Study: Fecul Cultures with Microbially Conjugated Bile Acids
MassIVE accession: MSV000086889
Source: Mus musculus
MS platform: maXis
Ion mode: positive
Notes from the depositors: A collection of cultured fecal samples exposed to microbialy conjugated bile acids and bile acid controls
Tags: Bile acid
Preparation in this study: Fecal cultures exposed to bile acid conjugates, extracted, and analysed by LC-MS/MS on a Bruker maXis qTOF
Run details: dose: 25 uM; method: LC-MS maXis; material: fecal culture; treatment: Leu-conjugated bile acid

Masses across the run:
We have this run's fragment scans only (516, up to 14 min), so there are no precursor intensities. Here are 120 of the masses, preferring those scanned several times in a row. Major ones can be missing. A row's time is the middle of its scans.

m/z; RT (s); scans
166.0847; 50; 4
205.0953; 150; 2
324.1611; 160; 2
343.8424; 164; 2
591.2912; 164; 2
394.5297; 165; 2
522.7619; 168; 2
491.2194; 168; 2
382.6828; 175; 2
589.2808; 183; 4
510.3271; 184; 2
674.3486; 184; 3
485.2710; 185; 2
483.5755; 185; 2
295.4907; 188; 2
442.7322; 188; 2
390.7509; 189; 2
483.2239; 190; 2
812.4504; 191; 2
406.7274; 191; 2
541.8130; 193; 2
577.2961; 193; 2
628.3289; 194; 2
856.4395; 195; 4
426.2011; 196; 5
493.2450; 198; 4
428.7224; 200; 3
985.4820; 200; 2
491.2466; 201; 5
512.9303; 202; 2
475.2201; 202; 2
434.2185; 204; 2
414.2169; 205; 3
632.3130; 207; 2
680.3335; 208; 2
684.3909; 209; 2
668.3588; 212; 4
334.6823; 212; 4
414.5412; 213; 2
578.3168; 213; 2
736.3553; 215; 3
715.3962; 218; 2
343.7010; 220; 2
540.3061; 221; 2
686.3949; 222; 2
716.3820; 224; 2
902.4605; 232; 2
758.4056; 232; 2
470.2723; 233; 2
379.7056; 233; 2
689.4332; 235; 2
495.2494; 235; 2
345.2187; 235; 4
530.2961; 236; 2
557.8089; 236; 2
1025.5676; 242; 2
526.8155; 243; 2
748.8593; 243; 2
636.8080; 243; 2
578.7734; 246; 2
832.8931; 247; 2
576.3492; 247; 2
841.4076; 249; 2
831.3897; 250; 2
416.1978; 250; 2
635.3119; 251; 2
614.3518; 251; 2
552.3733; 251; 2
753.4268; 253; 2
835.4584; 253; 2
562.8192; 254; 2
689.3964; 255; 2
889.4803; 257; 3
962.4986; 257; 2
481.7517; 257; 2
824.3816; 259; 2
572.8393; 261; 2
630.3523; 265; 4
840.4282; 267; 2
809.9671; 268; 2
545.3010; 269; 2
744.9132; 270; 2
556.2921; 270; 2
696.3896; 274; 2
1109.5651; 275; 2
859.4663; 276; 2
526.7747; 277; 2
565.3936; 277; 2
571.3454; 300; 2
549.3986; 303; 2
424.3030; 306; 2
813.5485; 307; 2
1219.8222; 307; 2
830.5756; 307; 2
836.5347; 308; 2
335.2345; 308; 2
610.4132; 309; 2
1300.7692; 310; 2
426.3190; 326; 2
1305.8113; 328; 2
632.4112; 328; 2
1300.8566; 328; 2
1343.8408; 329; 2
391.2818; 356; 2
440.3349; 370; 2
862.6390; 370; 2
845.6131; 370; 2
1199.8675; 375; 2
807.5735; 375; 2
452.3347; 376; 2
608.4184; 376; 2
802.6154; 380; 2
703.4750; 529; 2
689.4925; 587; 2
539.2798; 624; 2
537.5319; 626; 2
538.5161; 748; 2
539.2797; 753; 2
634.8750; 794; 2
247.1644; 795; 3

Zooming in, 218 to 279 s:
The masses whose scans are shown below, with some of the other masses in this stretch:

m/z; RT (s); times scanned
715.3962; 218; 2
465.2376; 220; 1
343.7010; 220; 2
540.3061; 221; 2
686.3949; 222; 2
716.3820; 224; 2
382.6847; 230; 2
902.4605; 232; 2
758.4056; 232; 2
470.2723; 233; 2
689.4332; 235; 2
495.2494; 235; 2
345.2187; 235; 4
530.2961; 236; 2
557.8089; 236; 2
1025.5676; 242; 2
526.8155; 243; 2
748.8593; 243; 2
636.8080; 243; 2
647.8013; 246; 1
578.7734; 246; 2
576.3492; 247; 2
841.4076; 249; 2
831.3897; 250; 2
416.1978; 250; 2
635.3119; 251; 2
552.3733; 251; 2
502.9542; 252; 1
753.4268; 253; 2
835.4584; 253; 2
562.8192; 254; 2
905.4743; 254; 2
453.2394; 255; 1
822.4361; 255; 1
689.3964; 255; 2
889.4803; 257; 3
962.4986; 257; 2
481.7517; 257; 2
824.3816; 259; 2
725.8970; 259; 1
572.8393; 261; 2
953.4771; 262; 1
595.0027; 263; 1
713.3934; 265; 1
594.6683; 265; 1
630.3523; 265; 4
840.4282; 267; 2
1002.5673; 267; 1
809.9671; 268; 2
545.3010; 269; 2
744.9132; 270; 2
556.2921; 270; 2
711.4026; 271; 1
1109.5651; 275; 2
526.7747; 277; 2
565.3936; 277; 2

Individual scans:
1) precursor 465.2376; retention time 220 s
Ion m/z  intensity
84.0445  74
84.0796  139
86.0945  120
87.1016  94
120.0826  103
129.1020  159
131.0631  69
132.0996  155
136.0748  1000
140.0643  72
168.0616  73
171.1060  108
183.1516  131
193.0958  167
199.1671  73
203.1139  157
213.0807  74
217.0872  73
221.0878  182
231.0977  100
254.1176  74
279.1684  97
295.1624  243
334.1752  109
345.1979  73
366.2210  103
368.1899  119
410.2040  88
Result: Small ions: 86.0945 C5H12N+, 84.0796 C5H10N+, 84.0445 C4H6NO+. No confident formula. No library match.

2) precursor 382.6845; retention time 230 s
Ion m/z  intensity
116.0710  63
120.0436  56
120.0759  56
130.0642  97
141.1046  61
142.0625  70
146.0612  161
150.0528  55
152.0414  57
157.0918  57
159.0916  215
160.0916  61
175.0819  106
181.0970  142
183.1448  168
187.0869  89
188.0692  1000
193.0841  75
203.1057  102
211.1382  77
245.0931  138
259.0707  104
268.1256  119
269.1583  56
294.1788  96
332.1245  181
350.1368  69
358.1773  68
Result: Small ions: 130.0642 C9H8N+, 116.0710 C5H10NO2+. No confident formula. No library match.

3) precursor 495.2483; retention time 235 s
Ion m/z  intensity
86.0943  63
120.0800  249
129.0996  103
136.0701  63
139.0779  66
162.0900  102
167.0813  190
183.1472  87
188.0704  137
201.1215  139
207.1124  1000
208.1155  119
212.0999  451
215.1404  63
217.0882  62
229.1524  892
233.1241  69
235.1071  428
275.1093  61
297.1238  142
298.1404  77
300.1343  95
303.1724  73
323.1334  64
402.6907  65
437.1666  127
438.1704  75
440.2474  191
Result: Small ions: 120.0800 C8H10N+, 86.0943 C5H12N+. No confident formula. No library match.

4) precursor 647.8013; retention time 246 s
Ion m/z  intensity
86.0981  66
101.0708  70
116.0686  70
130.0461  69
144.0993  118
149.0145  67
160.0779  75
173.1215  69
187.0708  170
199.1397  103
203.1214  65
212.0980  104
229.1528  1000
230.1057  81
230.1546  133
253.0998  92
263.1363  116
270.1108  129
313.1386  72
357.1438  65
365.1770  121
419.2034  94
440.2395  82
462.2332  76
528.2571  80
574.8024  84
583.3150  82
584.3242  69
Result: Small ions: 116.0686 C5H10NO2+, 101.0708 C4H9N2O+. No confident formula. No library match.

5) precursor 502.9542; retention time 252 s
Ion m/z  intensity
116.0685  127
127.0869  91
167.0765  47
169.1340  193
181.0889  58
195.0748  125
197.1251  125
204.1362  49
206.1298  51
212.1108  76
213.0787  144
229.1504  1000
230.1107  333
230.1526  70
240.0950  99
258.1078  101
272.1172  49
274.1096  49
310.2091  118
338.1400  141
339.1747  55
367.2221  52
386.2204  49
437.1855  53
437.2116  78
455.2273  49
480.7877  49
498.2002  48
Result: Small ions: 127.0869 C6H11N2O+, 116.0685 C5H10NO2+. No confident formula. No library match.

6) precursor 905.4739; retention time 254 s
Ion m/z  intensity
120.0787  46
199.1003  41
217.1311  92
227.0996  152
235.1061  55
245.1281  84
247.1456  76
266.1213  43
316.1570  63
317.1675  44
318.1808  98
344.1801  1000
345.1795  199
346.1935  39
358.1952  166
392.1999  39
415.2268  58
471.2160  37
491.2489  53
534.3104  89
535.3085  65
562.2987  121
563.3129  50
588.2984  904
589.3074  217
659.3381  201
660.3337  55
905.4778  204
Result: Tentatively CC(NC(=O)C(NC(=O)C(N)Cc1ccccc1)C(C)C)C(=O)N1CCCC1C(=O)NC(Cc1ccccc1)C(=O)N1CCCC1C(=O)NC(CCC(=O)O)C(=O)NC(C(=O)O)C(C)C or a related isomer (C46H64N8O11, [M+H]+). Estimated probability 0.63.
Assigned peaks: 120.0787 C8H10N+; 217.1311 C13H17N2O+; 235.1061 C12H15N2O3+; 247.1456 C19H19+; 905.4778 C46H65N8O11+ (precursor)

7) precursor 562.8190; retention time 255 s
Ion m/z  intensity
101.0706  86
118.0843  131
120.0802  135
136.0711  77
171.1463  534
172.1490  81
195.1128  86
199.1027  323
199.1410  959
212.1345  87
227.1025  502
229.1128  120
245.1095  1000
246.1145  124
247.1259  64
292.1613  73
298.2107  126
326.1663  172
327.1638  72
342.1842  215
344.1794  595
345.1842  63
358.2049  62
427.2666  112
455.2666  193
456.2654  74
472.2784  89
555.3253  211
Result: Small ions: 120.0802 C8H10N+, 118.0843 C5H12NO2+, 101.0706 C4H9N2O+. No confident formula. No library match.

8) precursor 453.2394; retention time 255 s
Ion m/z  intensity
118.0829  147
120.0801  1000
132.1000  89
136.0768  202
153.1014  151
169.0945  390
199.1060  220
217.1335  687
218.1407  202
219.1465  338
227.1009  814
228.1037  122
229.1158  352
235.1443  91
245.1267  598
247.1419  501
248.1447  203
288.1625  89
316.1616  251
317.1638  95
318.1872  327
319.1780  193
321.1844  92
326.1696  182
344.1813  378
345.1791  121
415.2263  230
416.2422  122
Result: Small ions: 120.0801 C8H10N+. Candidate ion formulas, none certain: C23H37N2O5S+, score 0.20. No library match.

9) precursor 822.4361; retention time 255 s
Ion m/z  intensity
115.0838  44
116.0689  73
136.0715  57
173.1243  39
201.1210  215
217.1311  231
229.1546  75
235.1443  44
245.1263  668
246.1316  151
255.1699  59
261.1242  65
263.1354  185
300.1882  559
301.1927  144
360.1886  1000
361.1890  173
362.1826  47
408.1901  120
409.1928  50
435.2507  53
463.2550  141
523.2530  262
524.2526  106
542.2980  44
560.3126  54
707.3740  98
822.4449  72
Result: Ion C42H60N7O10+, likely [M+H]+ of C42H59N7O10; structure open. Estimated probability 0.88. Class: Carboxylic acids and derivatives.
Assigned peaks: 116.0689 C5H10NO2+; 201.1210 C9H17N2O3+; 217.1311 C13H17N2O+; 235.1443 C18H19+; 245.1263 C14H17N2O2+; 261.1242 C19H17O+; 263.1354 C14H19N2O3+
Ranked candidates for C42H59N7O10 [M+H]+: CC(C)CC(NC(=O)C(N)CO)C(=O)NC(C(=O)NC(Cc1ccc(O)cc1)C(=O)N1CCCC1C(=O)NC(Cc1ccccc1)C(=O)N1CCCC1C(=O)O)C(C)C (in silico), p=0.11; CCC(C)C(NC(=O)C(N)CO)C(=O)NC(C(=O)NC(Cc1ccc(O)cc1)C(=O)N1CCCC1C(=O)NC(Cc1ccccc1)C(=O)N1CCCC1C(=O)O)C(C)C (in silico), p=0.04; none of these, p=0.85

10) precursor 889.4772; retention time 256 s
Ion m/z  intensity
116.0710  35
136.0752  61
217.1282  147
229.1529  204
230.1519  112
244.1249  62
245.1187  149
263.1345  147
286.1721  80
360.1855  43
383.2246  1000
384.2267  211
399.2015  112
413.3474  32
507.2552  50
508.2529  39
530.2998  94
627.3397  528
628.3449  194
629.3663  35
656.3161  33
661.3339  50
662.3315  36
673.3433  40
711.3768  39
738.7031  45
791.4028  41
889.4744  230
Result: Tentatively CCC(C)C(NC(=O)C1CCCN1C(=O)CNC(=O)C1CCCN1C(=O)C(Cc1ccccc1)NC(=O)C1CCCN1C(=O)C(Cc1ccc(O)cc1)NC(=O)C(N)C(C)C)C(=O)O or a related isomer (C46H64N8O10, [M+H]+). Estimated probability 0.51. Class: Carboxylic acids and derivatives.
Assigned peaks: 136.0752 C8H10NO+; 217.1282 C8H17N4O3+; 229.1529 C11H21N2O3+; 230.1519 C15H20NO+; 889.4744 C46H65N8O10+ (precursor)
Ranked candidates for C46H64N8O10 [M+H]+: CCC(C)C(NC(=O)C1CCCN1C(=O)CNC(=O)C1CCCN1C(=O)C(Cc1ccccc1)NC(=O)C1CCCN1C(=O)C(Cc1ccc(O)cc1)NC(=O)C(N)C(C)C)C(=O)O, p=0.38; none of these, p=0.62

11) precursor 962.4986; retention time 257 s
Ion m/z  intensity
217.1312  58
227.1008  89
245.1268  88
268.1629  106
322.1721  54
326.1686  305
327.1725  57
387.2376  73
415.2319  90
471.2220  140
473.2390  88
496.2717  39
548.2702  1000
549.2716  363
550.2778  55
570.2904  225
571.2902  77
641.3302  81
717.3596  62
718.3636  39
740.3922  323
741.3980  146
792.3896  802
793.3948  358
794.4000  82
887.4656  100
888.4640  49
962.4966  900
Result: Ion C48H68N9O12+, likely [M+H]+ of C48H67N9O12; structure open. Estimated probability 0.85.
Assigned peaks: 217.1312 C13H17N2O+; 245.1268 C14H17N2O2+; 962.4966 C48H68N9O12+ (precursor)
Ranked candidates for C48H67N9O12 [M+H]+: CC(NC(=O)C(N)C(C)C)C(=O)N1CCCC1C(=O)NC(Cc1ccccc1)C(=O)N1CCCC1C(=O)NC(CCC(=O)O)C(=O)NC(C(=O)NC(Cc1ccccc1)C(=O)NCC(=O)O)C(C)C (in silico), p=0.14; none of these, p=0.86

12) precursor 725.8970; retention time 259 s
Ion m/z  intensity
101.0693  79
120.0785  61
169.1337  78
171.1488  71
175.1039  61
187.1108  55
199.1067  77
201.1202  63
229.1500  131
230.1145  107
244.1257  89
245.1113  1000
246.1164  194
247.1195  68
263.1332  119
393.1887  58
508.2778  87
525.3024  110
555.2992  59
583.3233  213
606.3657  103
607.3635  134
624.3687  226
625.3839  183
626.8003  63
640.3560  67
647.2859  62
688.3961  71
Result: Small ions: 171.1488 C9H19N2O+, 169.1337 C9H17N2O+, 101.0693 C4H9N2O+. No confident formula. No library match.

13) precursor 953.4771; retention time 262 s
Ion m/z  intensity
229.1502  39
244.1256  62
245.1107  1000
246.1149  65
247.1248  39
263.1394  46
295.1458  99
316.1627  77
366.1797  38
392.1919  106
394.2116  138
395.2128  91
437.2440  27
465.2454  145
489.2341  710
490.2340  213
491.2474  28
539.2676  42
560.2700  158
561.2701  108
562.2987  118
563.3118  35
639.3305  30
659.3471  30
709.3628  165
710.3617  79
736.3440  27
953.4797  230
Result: Best ion formula, uncertain: C50H65N8O11+. Estimated probability 0.66.
Assigned peaks: 263.1394 C19H19O+; 316.1627 C17H22N3O3+
Ranked candidates for C50H64N8O11 [M+H]+: CC(NC(=O)C(NC(=O)C(Cc1ccccc1)NC(=O)C(N)Cc1ccccc1)C(C)C)C(=O)N1CCCC1C(=O)NC(Cc1ccccc1)C(=O)N1CCCC1C(=O)NC(CCC(=O)O)C(=O)O (in silico), p=0.12; none of these, p=0.88

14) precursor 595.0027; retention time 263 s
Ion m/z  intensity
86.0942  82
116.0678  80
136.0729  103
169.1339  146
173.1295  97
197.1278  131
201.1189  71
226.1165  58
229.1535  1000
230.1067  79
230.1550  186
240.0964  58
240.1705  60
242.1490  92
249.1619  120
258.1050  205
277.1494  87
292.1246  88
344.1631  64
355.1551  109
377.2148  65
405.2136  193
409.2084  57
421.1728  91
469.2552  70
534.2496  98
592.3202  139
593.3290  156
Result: Small ions: 86.0942 C5H12N+. No confident formula. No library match.

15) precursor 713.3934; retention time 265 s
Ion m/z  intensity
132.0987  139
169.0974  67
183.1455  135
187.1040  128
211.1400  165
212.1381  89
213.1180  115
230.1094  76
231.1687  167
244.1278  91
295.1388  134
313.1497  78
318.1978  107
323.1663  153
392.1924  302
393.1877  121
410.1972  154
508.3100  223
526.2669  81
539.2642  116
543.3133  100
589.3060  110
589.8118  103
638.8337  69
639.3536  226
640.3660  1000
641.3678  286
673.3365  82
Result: No confident formula. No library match.

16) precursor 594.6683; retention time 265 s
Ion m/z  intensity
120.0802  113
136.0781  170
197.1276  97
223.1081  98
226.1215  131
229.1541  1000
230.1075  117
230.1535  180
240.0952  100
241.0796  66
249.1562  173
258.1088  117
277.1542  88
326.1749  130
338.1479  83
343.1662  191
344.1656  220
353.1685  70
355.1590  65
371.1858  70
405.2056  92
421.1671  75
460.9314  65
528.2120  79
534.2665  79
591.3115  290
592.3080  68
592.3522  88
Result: Small ions: 120.0802 C8H10N+. No confident formula. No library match.

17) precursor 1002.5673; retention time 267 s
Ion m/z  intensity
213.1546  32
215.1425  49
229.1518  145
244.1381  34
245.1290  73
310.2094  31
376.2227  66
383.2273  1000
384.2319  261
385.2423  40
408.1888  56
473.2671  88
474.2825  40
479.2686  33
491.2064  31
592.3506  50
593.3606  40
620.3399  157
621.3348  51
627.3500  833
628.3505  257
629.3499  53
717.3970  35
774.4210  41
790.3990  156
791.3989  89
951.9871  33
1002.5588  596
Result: Ion C52H76N9O11+, likely [M+H]+ of C52H75N9O11; structure open. Estimated probability 0.85.
Assigned peaks: 215.1425 C15H19O+; 1002.5588 C52H76N9O11+ (precursor)

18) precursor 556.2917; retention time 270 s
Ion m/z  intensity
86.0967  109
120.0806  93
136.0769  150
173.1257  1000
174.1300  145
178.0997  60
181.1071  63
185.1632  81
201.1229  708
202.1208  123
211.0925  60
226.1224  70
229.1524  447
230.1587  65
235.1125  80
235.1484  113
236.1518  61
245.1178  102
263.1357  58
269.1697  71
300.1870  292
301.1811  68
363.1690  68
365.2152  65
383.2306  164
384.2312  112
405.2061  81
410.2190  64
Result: Small ions: 120.0806 C8H10N+, 86.0967 C5H12N+. No confident formula. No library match.

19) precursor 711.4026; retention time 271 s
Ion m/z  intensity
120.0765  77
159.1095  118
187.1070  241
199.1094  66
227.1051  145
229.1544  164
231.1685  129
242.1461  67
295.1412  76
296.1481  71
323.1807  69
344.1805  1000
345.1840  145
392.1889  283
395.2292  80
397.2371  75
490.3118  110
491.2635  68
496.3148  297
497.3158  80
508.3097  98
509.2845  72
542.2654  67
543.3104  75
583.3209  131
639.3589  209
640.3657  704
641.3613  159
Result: No confident formula. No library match.

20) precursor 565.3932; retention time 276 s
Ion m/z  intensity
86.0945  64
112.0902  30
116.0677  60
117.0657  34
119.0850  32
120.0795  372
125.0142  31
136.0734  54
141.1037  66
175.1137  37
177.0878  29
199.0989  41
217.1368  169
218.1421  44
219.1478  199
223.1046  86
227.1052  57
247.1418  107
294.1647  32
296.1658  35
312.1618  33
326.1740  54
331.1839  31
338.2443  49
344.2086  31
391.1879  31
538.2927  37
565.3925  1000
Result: Small ions: 119.0850 C9H11+, 86.0945 C5H12N+. No confident formula. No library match.

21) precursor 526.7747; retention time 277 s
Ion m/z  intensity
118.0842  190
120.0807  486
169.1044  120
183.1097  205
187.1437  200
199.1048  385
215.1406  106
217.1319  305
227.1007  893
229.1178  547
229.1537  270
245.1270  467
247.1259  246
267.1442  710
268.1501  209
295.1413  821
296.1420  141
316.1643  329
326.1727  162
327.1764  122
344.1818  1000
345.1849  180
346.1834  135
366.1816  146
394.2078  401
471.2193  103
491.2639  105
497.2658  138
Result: Small ions: 118.0842 C5H12NO2+. No confident formula. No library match.

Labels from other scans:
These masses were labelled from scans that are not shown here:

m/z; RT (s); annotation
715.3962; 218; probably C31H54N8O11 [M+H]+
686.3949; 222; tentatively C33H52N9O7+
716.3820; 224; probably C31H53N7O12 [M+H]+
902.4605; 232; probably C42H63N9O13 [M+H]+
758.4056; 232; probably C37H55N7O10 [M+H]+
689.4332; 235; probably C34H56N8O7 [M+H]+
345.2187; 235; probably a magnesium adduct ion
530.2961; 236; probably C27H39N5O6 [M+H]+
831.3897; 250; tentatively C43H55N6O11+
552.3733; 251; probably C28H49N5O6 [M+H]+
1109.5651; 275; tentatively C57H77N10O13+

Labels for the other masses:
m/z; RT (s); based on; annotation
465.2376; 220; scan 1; not assigned
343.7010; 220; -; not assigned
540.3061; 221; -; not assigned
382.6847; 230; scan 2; not assigned
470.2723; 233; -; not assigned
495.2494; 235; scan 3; not assigned
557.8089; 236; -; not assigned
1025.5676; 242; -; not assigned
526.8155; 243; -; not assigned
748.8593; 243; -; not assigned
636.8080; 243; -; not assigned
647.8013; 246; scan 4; not assigned
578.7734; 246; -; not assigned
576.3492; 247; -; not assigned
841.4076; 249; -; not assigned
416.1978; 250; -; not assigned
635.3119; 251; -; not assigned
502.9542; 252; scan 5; not assigned
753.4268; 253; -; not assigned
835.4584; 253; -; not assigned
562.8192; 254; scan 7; not assigned
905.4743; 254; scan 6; tentatively CC(NC(=O)C(NC(=O)C(N)Cc1ccccc1)C(C)C)C(=O)N1CCCC1C(=O)NC(Cc1ccccc1)C(=O)N1CCCC1C(=O)NC(CCC(=O)O)C(=O)NC(C(=O)O)C(C)C or an isomer, C46H64N8O11 [M+H]+
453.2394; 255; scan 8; not assigned
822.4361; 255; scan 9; probably C42H59N7O10 [M+H]+
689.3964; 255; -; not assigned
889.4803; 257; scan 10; tentatively CCC(C)C(NC(=O)C1CCCN1C(=O)CNC(=O)C1CCCN1C(=O)C(Cc1ccccc1)NC(=O)C1CCCN1C(=O)C(Cc1ccc(O)cc1)NC(=O)C(N)C(C)C)C(=O)O or an isomer, C46H64N8O10 [M+H]+
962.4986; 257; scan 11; probably C48H67N9O12 [M+H]+
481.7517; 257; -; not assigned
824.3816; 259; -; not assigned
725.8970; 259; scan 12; not assigned
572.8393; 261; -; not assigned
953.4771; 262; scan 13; tentatively C50H65N8O11+
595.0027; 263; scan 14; not assigned
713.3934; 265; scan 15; not assigned
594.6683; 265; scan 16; not assigned
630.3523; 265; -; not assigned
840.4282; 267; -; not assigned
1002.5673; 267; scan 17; probably C52H75N9O11 [M+H]+
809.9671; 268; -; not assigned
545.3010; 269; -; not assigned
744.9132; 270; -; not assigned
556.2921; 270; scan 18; not assigned
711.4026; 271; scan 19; not assigned
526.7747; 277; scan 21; not assigned
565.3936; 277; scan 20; not assigned